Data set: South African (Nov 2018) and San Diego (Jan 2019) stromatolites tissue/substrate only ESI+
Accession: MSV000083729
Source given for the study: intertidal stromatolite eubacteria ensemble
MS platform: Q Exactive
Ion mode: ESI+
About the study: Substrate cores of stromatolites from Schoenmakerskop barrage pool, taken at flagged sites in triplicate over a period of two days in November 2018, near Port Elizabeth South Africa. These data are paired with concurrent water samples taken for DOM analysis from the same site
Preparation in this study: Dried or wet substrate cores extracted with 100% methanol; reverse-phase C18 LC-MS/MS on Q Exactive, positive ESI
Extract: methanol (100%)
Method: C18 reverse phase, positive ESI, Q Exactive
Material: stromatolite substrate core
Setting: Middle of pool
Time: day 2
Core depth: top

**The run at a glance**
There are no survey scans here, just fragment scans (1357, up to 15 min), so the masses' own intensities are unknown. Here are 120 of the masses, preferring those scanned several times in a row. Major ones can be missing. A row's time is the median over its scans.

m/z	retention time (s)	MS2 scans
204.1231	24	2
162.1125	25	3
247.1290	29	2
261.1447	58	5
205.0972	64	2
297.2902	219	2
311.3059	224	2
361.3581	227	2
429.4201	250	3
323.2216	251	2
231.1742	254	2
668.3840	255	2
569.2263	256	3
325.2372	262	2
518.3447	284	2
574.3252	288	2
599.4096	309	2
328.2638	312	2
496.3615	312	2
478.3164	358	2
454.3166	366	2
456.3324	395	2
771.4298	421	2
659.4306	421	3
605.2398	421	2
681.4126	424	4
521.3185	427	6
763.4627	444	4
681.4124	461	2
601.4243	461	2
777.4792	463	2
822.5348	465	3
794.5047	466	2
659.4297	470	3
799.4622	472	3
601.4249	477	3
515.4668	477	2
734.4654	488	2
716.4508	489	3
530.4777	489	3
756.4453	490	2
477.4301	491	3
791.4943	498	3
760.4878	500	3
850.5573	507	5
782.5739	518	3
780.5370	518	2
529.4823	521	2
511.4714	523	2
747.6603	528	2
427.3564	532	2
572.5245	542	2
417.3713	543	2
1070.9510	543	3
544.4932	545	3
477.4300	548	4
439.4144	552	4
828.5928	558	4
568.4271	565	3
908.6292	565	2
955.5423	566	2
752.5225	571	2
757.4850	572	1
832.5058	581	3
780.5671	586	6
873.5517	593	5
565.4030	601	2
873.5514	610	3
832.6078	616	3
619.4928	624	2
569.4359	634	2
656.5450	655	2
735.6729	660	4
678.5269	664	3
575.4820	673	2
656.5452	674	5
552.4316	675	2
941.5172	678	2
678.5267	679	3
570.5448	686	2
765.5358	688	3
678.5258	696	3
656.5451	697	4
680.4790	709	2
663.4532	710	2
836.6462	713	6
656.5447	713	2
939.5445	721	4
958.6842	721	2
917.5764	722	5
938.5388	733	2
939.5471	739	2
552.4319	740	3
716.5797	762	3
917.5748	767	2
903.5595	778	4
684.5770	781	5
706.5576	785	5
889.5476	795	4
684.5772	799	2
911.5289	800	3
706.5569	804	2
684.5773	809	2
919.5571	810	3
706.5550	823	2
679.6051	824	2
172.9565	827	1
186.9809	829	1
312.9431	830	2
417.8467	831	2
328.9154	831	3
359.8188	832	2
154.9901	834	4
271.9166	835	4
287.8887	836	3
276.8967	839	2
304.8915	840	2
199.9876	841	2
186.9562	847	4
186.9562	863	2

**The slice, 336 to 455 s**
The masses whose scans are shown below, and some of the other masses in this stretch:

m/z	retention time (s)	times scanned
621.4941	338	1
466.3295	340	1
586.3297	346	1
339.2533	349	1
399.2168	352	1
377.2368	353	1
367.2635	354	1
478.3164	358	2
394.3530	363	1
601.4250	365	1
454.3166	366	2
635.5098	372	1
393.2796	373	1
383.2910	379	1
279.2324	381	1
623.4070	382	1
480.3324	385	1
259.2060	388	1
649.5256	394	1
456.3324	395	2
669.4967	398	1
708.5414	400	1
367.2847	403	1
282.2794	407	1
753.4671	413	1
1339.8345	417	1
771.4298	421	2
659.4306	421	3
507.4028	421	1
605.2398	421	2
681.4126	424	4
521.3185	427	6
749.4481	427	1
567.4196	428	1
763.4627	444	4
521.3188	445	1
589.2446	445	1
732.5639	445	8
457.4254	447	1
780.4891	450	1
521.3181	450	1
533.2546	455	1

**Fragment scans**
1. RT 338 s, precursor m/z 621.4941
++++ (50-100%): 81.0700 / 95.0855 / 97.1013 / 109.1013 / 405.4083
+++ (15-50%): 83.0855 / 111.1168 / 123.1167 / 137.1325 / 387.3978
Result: Composition C34H69O9+; not identified further. Estimated probability 0.99. Class: Fatty Acyls.
Fragment ions: 81.0700: C6H9+; 83.0855: C6H11+; 95.0855: C7H11+; 97.1013: C7H13+; 109.1013: C8H13+; 111.1168: C8H15+; 123.1167: C9H15+; 137.1325: C10H17+

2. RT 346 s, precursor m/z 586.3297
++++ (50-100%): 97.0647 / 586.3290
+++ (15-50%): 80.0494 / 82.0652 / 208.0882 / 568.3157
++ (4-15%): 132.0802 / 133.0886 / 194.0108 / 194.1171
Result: Formula candidates: C33H49NO6P+, score 0.71; C35H44N3O5+, score 0.10. If C33H49NO6P+: fragments: 568.3157 C33H47NO5P+, 194.1171 C11H16NO2+, 132.0802 C9H10N+, 97.0647 C6H9O+, 82.0652 C5H8N+, 80.0494 C5H6N+.

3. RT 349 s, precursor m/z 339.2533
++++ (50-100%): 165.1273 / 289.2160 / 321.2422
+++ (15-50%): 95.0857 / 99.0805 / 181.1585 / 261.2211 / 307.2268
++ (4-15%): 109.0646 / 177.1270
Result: Composition C20H35O4+; not identified further. Estimated probability 1.00.
Fragment ions: 95.0857: C7H11+; 99.0805: C6H11O+; 109.0646: C7H9O+; 165.1273: C11H17O+; 177.1270: C12H17O+; 181.1585: C12H21O+; 261.2211: C18H29O+; 289.2160: C19H29O2+; 307.2268: C19H31O3+; 321.2422: C20H33O3+

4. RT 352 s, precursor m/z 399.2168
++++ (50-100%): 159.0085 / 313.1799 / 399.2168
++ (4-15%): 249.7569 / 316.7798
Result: Best ion formula, uncertain: C19H36NaO5S+. This scan alone may not settle the call. Estimated probability 0.69.
Fragment ions: 313.1799: C15H30NaO3S+; 399.2168: C19H36NaO5S+ precursor

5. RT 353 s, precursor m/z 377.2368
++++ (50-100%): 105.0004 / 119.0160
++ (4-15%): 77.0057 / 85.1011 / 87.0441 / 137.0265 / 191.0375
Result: Ion C19H37O5S+, likely [M+H]+ of C19H36O5S; structure open. Estimated probability 0.92. Class: Carboxylic acids and derivatives.
Fragment ions: 77.0057: C2H5OS+; 85.1011: C6H13+; 87.0441: C4H7O2+; 105.0004: C3H5O2S+; 119.0160: C4H7O2S+; 137.0265: C4H9O3S+; 191.0375: C7H11O4S+

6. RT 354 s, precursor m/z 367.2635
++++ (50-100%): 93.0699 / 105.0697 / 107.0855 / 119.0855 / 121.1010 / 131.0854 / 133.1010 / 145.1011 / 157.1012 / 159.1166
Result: Composition C25H35O2+; not identified further. Estimated probability 0.99. Class: Prenol lipids.
Ranked candidates: CC(C=O)=CC=CC=C(C)C=CC=C(C)C=CC1C(C)=CC(O)CC1(C)C as [M+H]+ 0.19; CC(C=O)=CC=CC=C(C)C=CC=C(C)C=CC1(O)C(C)(C)CCCC1(C)O as [M+H-H2O]+ 0.08; none of these 0.73
Fragment ions: 93.0699: C7H9+; 105.0697: C8H9+; 107.0855: C8H11+; 119.0855: C9H11+; 121.1010: C9H13+; 131.0854: C10H11+; 133.1010: C10H13+; 145.1011: C11H13+; 157.1012: C12H13+; 159.1166: C12H15+

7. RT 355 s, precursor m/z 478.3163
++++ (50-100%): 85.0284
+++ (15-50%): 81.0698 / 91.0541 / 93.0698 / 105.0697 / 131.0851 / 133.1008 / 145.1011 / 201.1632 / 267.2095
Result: Ion C27H44NO6+, likely [M+NH4]+ of C27H40O6; structure open. Estimated probability 0.99. Class: Glycerolipids.
Fragment ions: 81.0698: C6H9+; 85.0284: C4H5O2+; 91.0541: C7H7+; 93.0698: C7H9+; 105.0697: C8H9+; 131.0851: C10H11+; 133.1008: C10H13+; 145.1011: C11H13+; 201.1632: C15H21+; 267.2095: C20H27+

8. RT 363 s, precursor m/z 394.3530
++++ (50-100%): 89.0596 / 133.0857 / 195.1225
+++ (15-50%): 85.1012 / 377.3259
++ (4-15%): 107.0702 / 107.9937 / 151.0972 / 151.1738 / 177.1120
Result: Ion C21H48NO5+, likely [M+NH4]+ of C21H44O5; structure open. Estimated probability 0.95. Class: Organooxygen compounds.
Ranked candidates for C21H44O5 [M+NH4]+: 2-[2-[2-(2-tridecoxyethoxy)ethoxy]ethoxy]ethanol, CCCCCCCCCCCCCOCCOCCOCCOCCO 0.13; 2-[2-[2-(2-tridecan-7-yloxyethoxy)ethoxy]ethoxy]ethanol, CCCCCCC(CCCCCC)OCCOCCOCCOCCO 0.06; CCCCCCCCCCCC(C)OCCOCCOCCOCCO (in silico) 0.04; none of these 0.77
Fragment ions: 85.1012: C6H13+; 107.0702: C4H11O3+; 151.0972: C6H15O4+; 195.1225: C8H19O5+; 377.3259: C21H45O5+

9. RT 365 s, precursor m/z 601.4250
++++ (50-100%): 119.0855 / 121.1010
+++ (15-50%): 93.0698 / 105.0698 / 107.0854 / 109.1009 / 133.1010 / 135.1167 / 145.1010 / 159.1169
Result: Composition C40H57O4+; not identified further. Estimated probability 1.00. Class: Prenol lipids.
Fragment ions: 93.0698: C7H9+; 105.0698: C8H9+; 107.0854: C8H11+; 109.1009: C8H13+; 119.0855: C9H11+; 121.1010: C9H13+; 133.1010: C10H13+; 135.1167: C10H15+; 145.1010: C11H13+; 159.1169: C12H15+

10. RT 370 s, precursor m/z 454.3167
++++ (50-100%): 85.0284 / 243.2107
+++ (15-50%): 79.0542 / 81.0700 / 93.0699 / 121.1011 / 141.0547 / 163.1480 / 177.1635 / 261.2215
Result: Best ion formula, uncertain: C25H44NO6+.
Fragment ions: 79.0542: C6H7+; 81.0700: C6H9+; 85.0284: C4H5O2+; 93.0699: C7H9+; 121.1011: C9H13+; 141.0547: C7H9O3+; 163.1480: C12H19+; 177.1635: C13H21+; 243.2107: C18H27+; 261.2215: C18H29O+

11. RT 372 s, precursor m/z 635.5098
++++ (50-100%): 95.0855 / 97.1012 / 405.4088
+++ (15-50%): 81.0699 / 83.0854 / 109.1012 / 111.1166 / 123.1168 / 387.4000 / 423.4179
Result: Best ion formula, uncertain: C35H71O9+. Estimated probability 0.78.
Fragment ions: 81.0699: C6H9+; 83.0854: C6H11+; 95.0855: C7H11+; 97.1012: C7H13+; 109.1012: C8H13+; 111.1166: C8H15+; 123.1168: C9H15+; 423.4179: C28H55O2+

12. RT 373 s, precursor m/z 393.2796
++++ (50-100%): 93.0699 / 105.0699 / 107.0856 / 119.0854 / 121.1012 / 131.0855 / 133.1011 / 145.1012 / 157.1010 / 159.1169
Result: Ion C27H37O2+, likely [M+H]+ of C27H36O2; structure open. Estimated probability 0.75. Class: Prenol lipids.
Ranked candidates for C27H36O2 [M+H]+: 3-hydroxy-10'-apo-alpha-carotenal, CC(C=CC=O)=CC=CC=C(C)C=CC=C(C)C=CC1C(C)=CC(O)CC1(C)C 0.37; none of these 0.63
Fragment ions: 93.0699: C7H9+; 105.0699: C8H9+; 107.0856: C8H11+; 119.0854: C9H11+; 121.1012: C9H13+; 131.0855: C10H11+; 133.1011: C10H13+; 145.1012: C11H13+; 157.1010: C12H13+; 159.1169: C12H15+

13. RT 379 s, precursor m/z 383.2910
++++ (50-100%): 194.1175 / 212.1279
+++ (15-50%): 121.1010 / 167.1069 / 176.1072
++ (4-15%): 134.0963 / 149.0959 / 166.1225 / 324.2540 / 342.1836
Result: Ion C21H39N2O4+, likely [M+NH4]+ of C21H35NO4; structure open. Estimated probability 0.97.
Fragment ions: 121.1010: C9H13+; 134.0963: C9H12N+; 149.0959: C10H13O+; 166.1225: C10H16NO+; 167.1069: C10H15O2+; 176.1072: C11H14NO+; 194.1175: C11H16NO2+; 212.1279: C11H18NO3+; 324.2540: C19H34NO3+

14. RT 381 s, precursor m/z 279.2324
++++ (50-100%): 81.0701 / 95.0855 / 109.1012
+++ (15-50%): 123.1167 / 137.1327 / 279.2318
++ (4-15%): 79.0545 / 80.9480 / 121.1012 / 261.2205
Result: Tentative: FA 18:3 (C18H30O2, [M+H]+). (fatty acid).
Fragment ions: 79.0545: C6H7+; 81.0701: C6H9+; 95.0855: C7H11+; 109.1012: C8H13+; 121.1012: C9H13+; 123.1167: C9H15+; 137.1327: C10H17+; 261.2205: C18H29O+; 279.2318: C18H31O2+ precursor

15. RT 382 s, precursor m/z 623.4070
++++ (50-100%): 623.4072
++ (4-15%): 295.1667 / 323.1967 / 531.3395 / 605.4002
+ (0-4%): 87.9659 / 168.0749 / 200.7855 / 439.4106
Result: Composition C40H56NaO4+; not identified further. This scan alone may not settle the call.

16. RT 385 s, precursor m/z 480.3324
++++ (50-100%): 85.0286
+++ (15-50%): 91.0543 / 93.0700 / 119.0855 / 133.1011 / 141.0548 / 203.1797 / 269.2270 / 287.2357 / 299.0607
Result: Ion C27H46NO6+, likely [M+NH4]+ of C27H42O6; structure open. Estimated probability 0.87.
Ranked candidates for C27H42O6 [M+NH4]+: C=C(COCC(O)COC(=O)CCCC=CCC=CCC=CCC=CCCCCC)C(=O)O 0.21; none of these 0.79
Fragment ions: 85.0286: C4H5O2+; 91.0543: C7H7+; 93.0700: C7H9+; 119.0855: C9H11+; 133.1011: C10H13+; 141.0548: C7H9O3+; 203.1797: C15H23+; 269.2270: C20H29+; 287.2357: C20H31O+

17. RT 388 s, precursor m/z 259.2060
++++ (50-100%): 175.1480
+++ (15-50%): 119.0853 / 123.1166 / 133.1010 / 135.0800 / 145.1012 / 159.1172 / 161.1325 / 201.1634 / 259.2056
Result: Composition C18H27O+; not identified further. Estimated probability 1.00. Class: Prenol lipids.
Fragment ions: 119.0853: C9H11+; 123.1166: C9H15+; 133.1010: C10H13+; 135.0800: C9H11O+; 145.1012: C11H13+; 159.1172: C12H15+; 161.1325: C12H17+; 175.1480: C13H19+; 201.1634: C15H21+; 259.2056: C18H27O+ precursor

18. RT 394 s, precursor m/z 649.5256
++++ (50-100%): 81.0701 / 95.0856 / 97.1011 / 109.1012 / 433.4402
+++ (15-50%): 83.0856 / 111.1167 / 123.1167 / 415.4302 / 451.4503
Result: Composition C36H73O9+; not identified further. Estimated probability 0.99. Class: Fatty Acyls.
Fragment ions: 81.0701: C6H9+; 83.0856: C6H11+; 95.0856: C7H11+; 97.1011: C7H13+; 109.1012: C8H13+; 111.1167: C8H15+; 123.1167: C9H15+; 451.4503: C30H59O2+

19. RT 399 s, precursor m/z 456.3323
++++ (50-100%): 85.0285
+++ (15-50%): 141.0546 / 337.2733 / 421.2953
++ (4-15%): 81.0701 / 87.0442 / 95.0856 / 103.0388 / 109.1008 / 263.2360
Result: Best ion formula, uncertain: C25H46NO6+.
Fragment ions: 81.0701: C6H9+; 85.0285: C4H5O2+; 87.0442: C4H7O2+; 95.0856: C7H11+; 103.0388: C4H7O3+; 109.1008: C8H13+; 141.0546: C7H9O3+; 263.2360: C18H31O+; 337.2733: C21H37O3+; 421.2953: C25H41O5+

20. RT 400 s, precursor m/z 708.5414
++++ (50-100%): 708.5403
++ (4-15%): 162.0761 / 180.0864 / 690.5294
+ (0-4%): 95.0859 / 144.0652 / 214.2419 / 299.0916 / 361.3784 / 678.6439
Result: [M+H]+ of C41H73NO8, probably Bacteriohopanetetrol carbapseudopentose ether, CC(CCC(O)C(O)C(O)COC1C(N)C(O)C(O)C1(O)CO)C1CCC2(C)C1CCC1(C)C2CCC2C3(C)CCCC(C)(C)C3CCC21C. Estimated probability 0.84. Class: Prenol lipids.
Ranked candidates for C41H73NO8 [M+H]+: Bacteriohopanetetrol carbapseudopentose ether, CC(CCC(O)C(O)C(O)COC1C(N)C(O)C(O)C1(O)CO)C1CCC2(C)C1CCC1(C)C2CCC2C3(C)CCCC(C)(C)C3CCC21C 0.84; Bacteriohopanetetrol glucosamine, CC(CCC(O)C(O)C(O)COC1OC(CO)C(O)C(O)C1N)C1CCC2(C)C1CCC1(C)C2CCC2C3(C)CCCC(C)(C)C3CCC21C 0.05; none of these 0.11
Fragment ions: 95.0859: C7H11+; 144.0652: C6H10NO3+; 162.0761: C6H12NO4+ from *C1C(N)C(O)C(O)C1(O)CO; 180.0864: C6H14NO5+ from *OC1C(N)C(O)C(O)C1(O)CO; 299.0916: C17H15O5+; 690.5294: C41H72NO7+; 708.5403: C41H74NO8+ precursor

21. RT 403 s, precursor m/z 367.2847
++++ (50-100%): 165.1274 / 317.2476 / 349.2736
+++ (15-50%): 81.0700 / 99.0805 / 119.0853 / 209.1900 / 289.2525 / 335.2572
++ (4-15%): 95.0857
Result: Composition C22H39O4+; not identified further. Estimated probability 0.99.
Fragment ions: 81.0700: C6H9+; 95.0857: C7H11+; 99.0805: C6H11O+; 119.0853: C9H11+; 165.1274: C11H17O+; 209.1900: C14H25O+; 289.2525: C20H33O+; 317.2476: C21H33O2+; 335.2572: C21H35O3+; 349.2736: C22H37O3+

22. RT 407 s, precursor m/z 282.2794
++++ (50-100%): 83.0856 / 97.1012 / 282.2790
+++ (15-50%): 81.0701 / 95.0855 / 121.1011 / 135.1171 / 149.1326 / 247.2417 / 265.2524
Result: A weak lead: FA 18:1 amide, C18H35NO, [M+H]+. Estimated probability 0.52.
Fragment ions: 81.0701: C6H9+; 83.0856: C6H11+; 95.0855: C7H11+; 97.1012: C7H13+; 121.1011: C9H13+; 135.1171: C10H15+; 149.1326: C11H17+; 247.2417: C18H31+; 265.2524: C18H33O+; 282.2790: C18H36NO+ precursor

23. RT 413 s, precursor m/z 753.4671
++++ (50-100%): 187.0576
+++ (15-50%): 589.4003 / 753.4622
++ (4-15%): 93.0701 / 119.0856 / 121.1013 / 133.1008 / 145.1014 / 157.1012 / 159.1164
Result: Ion C46H66NaO7+, likely [M+Na]+ of C46H66O7; structure open. Estimated probability 0.72. Class: Prenol lipids.
Ranked candidates for C46H66O7 [M+Na]+: Myxoxanthophyll, CC(C=CC=C(C)C=CC=C(C)C=CC(OC1OC(C)C(O)C(O)C1O)C(C)(C)O)=CC=CC=C(C)C=CC=C(C)C=CC1=C(C)CC(O)CC1(C)C 0.16; none of these 0.84
Fragment ions: 93.0701: C7H9+; 119.0856: C9H11+; 121.1013: C9H13+; 133.1008: C10H13+; 145.1014: C11H13+; 157.1012: C12H13+; 159.1164: C12H15+; 187.0576: C6H12NaO5+; 589.4003: C40H54NaO2+; 753.4622: C46H66NaO7+ precursor

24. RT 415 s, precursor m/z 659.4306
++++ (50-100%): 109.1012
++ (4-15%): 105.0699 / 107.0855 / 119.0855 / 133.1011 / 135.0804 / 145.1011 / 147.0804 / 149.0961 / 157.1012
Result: C42H58O6, seen as [M+H]+. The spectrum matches Fucoxanthin, CC(=O)OC1CC(C)(C)C(=C=CC(C)=CC=CC(C)=CC=CC=C(C)C=CC=C(C)C(=O)CC23OC2(C)CC(O)CC3(C)C)C(C)(O)C1 (MSI level 2). Class: Prenol lipids.
Fragment ions: 105.0699: C8H9+; 107.0855: C8H11+; 109.1012: C8H13+; 119.0855: C9H11+; 133.1011: C10H13+; 135.0804: C9H11O+; 145.1011: C11H13+; 147.0804: C10H11O+; 149.0961: C10H13O+; 157.1012: C12H13+

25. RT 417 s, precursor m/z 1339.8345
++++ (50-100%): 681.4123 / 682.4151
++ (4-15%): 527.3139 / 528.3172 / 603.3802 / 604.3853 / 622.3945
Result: Elutes with scan 24, and the two masses fit one molecule, C42H58O6, as [M+H]+ there and [2M+Na]+ here. So this ion is probably C84H116NaO12+.

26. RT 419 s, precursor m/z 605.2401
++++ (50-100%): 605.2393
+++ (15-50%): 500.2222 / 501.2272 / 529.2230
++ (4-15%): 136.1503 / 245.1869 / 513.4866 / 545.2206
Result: Ion C35H33N4O6+, likely [M+H]+ of C35H32N4O6; structure open. Estimated probability 0.72. Class: Tetrapyrroles and derivatives.
Fragment ions: 500.2222: C34H30NO3+; 529.2230: C33H29N4O3+; 605.2393: C35H33N4O6+ precursor

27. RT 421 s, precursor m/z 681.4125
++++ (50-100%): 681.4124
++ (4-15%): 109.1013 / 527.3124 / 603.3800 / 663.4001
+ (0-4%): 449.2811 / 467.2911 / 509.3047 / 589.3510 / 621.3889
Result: Elutes with scan 24, and together they fit one molecule, C42H58O6, as [M+H]+ there and [M+Na]+ here. [M+Na]+ of C42H58O6; best candidate, uncertain: Fucoxanthin, CC(=O)OC1CC(C)(C)C(=C=CC(C)=CC=CC(C)=CC=CC=C(C)C=CC=C(C)C(=O)CC23OC2(C)CC(O)CC3(C)C)C(C)(O)C1. Estimated probability 0.66. Class: Prenol lipids.
Ranked candidates for C42H58O6 [M+Na]+: Fucoxanthin, CC(=O)OC1CC(C)(C)C(=C=CC(C)=CC=CC(C)=CC=CC=C(C)C=CC=C(C)C(=O)CC23OC2(C)CC(O)CC3(C)C)C(C)(O)C1 0.66; none of these 0.34
Fragment ions: 109.1013: C8H13+; 449.2811: C31H38NaO+; 467.2911: C31H40NaO2+; 527.3124: C33H44NaO4+; 603.3800: C40H52NaO3+; 621.3889: C40H54NaO4+; 663.4001: C42H56NaO5+; 681.4124: C42H58NaO6+ precursor

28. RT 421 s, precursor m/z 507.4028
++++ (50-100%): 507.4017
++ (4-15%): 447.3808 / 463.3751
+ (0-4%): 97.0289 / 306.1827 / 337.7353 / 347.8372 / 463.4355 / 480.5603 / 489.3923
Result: Best ion formula, uncertain: C29H56NaO5+. Estimated probability 0.81.
Fragment ions: 97.0289: C5H5O2+; 447.3808: C27H52NaO3+; 463.3751: C27H52NaO4+; 489.3923: C29H54NaO4+; 507.4017: C29H56NaO5+ precursor

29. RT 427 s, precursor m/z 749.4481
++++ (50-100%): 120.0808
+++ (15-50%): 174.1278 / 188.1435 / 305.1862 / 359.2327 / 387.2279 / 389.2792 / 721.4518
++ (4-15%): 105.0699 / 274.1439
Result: Ion C42H61N4O8+, likely [M+H]+ of C42H60N4O8; structure open. Estimated probability 0.93. Class: Peptidomimetics.
Fragment ions: 105.0699: C8H9+; 120.0808: C8H10N+; 174.1278: C12H16N+; 188.1435: C13H18N+; 274.1439: C16H20NO3+; 305.1862: C17H25N2O3+; 359.2327: C21H31N2O3+; 387.2279: C22H31N2O4+; 389.2792: C23H37N2O3+; 721.4518: C41H61N4O7+

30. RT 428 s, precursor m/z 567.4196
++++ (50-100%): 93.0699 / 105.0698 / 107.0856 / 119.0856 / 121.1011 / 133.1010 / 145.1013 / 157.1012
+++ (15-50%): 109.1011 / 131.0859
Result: Composition C40H55O2+; not identified further. Estimated probability 1.00. Class: Prenol lipids.
Fragment ions: 93.0699: C7H9+; 105.0698: C8H9+; 107.0856: C8H11+; 109.1011: C8H13+; 119.0856: C9H11+; 121.1011: C9H13+; 131.0859: C10H11+; 133.1010: C10H13+; 145.1013: C11H13+; 157.1012: C12H13+

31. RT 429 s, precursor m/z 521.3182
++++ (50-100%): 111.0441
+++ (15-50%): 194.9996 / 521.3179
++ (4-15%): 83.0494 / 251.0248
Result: Small ions: 111.0441 C6H7O2+, 83.0494 C5H7O+.

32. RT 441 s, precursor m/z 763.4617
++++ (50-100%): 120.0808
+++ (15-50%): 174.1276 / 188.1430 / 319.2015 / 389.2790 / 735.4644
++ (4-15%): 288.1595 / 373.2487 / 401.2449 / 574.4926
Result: Ion C43H63N4O8+, likely [M+H]+ of C43H62N4O8; structure open. Estimated probability 0.85. Class: Peptidomimetics.
Fragment ions: 120.0808: C8H10N+; 174.1276: C12H16N+; 188.1430: C13H18N+; 288.1595: C17H22NO3+; 319.2015: C18H27N2O3+; 373.2487: C22H33N2O3+; 389.2790: C23H37N2O3+; 401.2449: C23H33N2O4+

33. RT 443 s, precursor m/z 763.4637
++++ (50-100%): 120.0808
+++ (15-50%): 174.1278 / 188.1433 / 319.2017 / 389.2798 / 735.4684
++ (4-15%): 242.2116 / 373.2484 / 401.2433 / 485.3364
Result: Ion C43H63N4O8+, likely [M+H]+ of C43H62N4O8; structure open. Estimated probability 0.85. Class: Peptidomimetics.
Fragment ions: 120.0808: C8H10N+; 174.1278: C12H16N+; 188.1433: C13H18N+; 242.2116: C14H28NO2+; 319.2017: C18H27N2O3+; 373.2484: C22H33N2O3+; 389.2798: C23H37N2O3+; 401.2433: C23H33N2O4+; 485.3364: C29H45N2O4+; 735.4684: C42H63N4O7+

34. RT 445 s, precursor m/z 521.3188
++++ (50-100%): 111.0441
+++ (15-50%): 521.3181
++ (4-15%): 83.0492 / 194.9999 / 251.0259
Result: Small ions: 111.0441 C6H7O2+, 83.0492 C5H7O+. Formula candidates: C33H46O3P+, score 0.09.

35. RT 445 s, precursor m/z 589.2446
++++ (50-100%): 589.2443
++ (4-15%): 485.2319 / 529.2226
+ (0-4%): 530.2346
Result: Best ion formula, uncertain: C35H33N4O5+.

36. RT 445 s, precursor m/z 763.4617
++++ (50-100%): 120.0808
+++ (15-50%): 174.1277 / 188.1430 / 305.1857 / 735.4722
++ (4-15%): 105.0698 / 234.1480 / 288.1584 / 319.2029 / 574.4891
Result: Ion C43H63N4O8+, likely [M+H]+ of C43H62N4O8; structure open. Estimated probability 0.82. Class: Peptidomimetics.
Fragment ions: 105.0698: C8H9+; 120.0808: C8H10N+; 174.1277: C12H16N+; 188.1430: C13H18N+; 234.1480: C14H20NO2+; 288.1584: C17H22NO3+; 305.1857: C17H25N2O3+; 319.2029: C18H27N2O3+; 735.4722: C42H63N4O7+

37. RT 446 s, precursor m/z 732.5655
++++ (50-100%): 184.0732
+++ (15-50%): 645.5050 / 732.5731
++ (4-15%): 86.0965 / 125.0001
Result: Small ions: 86.0965 C5H12N+. Formula candidates: C39H79N3O7P+, score 0.09.

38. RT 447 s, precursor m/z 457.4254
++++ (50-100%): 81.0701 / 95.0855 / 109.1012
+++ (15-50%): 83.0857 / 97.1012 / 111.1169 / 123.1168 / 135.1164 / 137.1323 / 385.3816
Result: Ion C28H57O4+, likely [M+H]+ of C28H56O4; structure open. Estimated probability 0.91.
Ranked candidates for C28H56O4 [M+H]+: 2-[1,2,2-tris(2-hydroxyethyl)cycloicosyl]ethanol, OCCC1(CCO)CCCCCCCCCCCCCCCCCCC1(CCO)CCO 0.17; [1,2,2-tris(hydroxymethyl)cyclotetracosyl]methanol, OCC1(CO)CCCCCCCCCCCCCCCCCCCCCCC1(CO)CO 0.04; none of these 0.79
Fragment ions: 81.0701: C6H9+; 83.0857: C6H11+; 95.0855: C7H11+; 97.1012: C7H13+; 109.1012: C8H13+; 111.1169: C8H15+; 123.1168: C9H15+; 135.1164: C10H15+; 137.1323: C10H17+; 385.3816: C28H49+

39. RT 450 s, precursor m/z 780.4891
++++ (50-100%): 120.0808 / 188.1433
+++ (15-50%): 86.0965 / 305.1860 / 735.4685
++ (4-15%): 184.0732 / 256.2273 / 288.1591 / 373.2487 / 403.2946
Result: Ion C43H66N5O8+, likely [M+NH4]+ of C43H62N4O8; structure open. Estimated probability 0.95. Class: Peptidomimetics.
Fragment ions: 86.0965: C5H12N+; 120.0808: C8H10N+; 188.1433: C13H18N+; 256.2273: C15H30NO2+; 288.1591: C17H22NO3+; 305.1860: C17H25N2O3+; 373.2487: C22H33N2O3+; 403.2946: C24H39N2O3+; 735.4685: C42H63N4O7+

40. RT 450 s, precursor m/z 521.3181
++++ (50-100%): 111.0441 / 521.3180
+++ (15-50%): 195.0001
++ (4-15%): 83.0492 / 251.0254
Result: Small ions: 111.0441 C6H7O2+, 83.0492 C5H7O+.

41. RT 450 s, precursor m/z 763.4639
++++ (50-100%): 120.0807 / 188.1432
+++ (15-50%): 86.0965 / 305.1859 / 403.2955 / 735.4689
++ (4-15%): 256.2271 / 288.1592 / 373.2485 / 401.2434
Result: Ion C43H63N4O8+, likely [M+H]+ of C43H62N4O8; structure open. Estimated probability 0.83. Class: Peptidomimetics.
Fragment ions: 86.0965: C5H12N+; 120.0807: C8H10N+; 188.1432: C13H18N+; 256.2271: C15H30NO2+; 288.1592: C17H22NO3+; 305.1859: C17H25N2O3+; 373.2485: C22H33N2O3+; 401.2434: C23H33N2O4+; 403.2955: C24H39N2O3+; 735.4689: C42H63N4O7+

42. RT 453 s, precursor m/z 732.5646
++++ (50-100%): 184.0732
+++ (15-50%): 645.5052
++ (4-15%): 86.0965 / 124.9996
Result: Small ions: 86.0965 C5H12N+. Formula candidates: C39H79N3O7P+, score 0.09.

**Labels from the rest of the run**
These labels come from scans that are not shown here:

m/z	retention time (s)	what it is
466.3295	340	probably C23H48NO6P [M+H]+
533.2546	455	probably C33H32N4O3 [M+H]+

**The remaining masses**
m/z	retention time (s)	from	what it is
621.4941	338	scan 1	C34H69O9+
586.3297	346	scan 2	not assigned
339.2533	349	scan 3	C20H35O4+
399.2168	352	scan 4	tentatively C19H36NaO5S+
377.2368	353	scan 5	probably C19H36O5S [M+H]+
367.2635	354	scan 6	C25H35O2+
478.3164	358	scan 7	probably C27H40O6 [M+NH4]+
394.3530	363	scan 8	probably C21H44O5 [M+NH4]+
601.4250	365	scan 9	C40H57O4+
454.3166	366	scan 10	tentatively C25H44NO6+
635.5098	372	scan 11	tentatively C35H71O9+
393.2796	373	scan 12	probably C27H36O2 [M+H]+
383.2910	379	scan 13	probably C21H35NO4 [M+NH4]+
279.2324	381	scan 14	tentatively FA 18:3 or an isomer, C18H30O2 [M+H]+
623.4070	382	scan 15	probably C40H56NaO4+
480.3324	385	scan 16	probably C27H42O6 [M+NH4]+
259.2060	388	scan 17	C18H27O+
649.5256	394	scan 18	C36H73O9+
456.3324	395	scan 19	tentatively C25H46NO6+
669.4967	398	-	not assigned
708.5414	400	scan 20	likely Bacteriohopanetetrol carbapseudopentose ether, C41H73NO8 [M+H]+
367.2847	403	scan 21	C22H39O4+
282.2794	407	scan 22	tentatively FA 18:1 amide, C18H35NO [M+H]+, usually a lab contaminant
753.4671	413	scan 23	probably C46H66O7 [M+Na]+
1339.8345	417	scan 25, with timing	probably [2M+Na]+ of the molecule that gives 659.4306 (putatively Fucoxanthin)
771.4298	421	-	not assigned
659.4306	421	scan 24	putatively Fucoxanthin, C42H58O6 [M+H]+
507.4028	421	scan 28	tentatively C29H56NaO5+
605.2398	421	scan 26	probably C35H32N4O6 [M+H]+
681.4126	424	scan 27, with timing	probably [M+Na]+ of the molecule that gives 659.4306 (putatively Fucoxanthin)
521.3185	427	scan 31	not assigned
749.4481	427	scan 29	probably C42H60N4O8 [M+H]+
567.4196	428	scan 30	C40H55O2+
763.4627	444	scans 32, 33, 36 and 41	probably C43H62N4O8 [M+H]+
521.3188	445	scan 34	not assigned
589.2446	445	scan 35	tentatively C35H33N4O5+
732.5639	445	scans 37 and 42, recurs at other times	not assigned (perhaps background, or a peak's tail)
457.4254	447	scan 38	probably C28H56O4 [M+H]+
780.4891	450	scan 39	probably C43H62N4O8 [M+NH4]+
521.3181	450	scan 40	not assigned

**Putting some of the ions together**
- At 421 s, 3 masses probably come from one molecule, putatively Fucoxanthin (C42H58O6): 659.4306 [M+H]+, 681.4126 [M+Na]+ and 1339.8345 [2M+Na]+.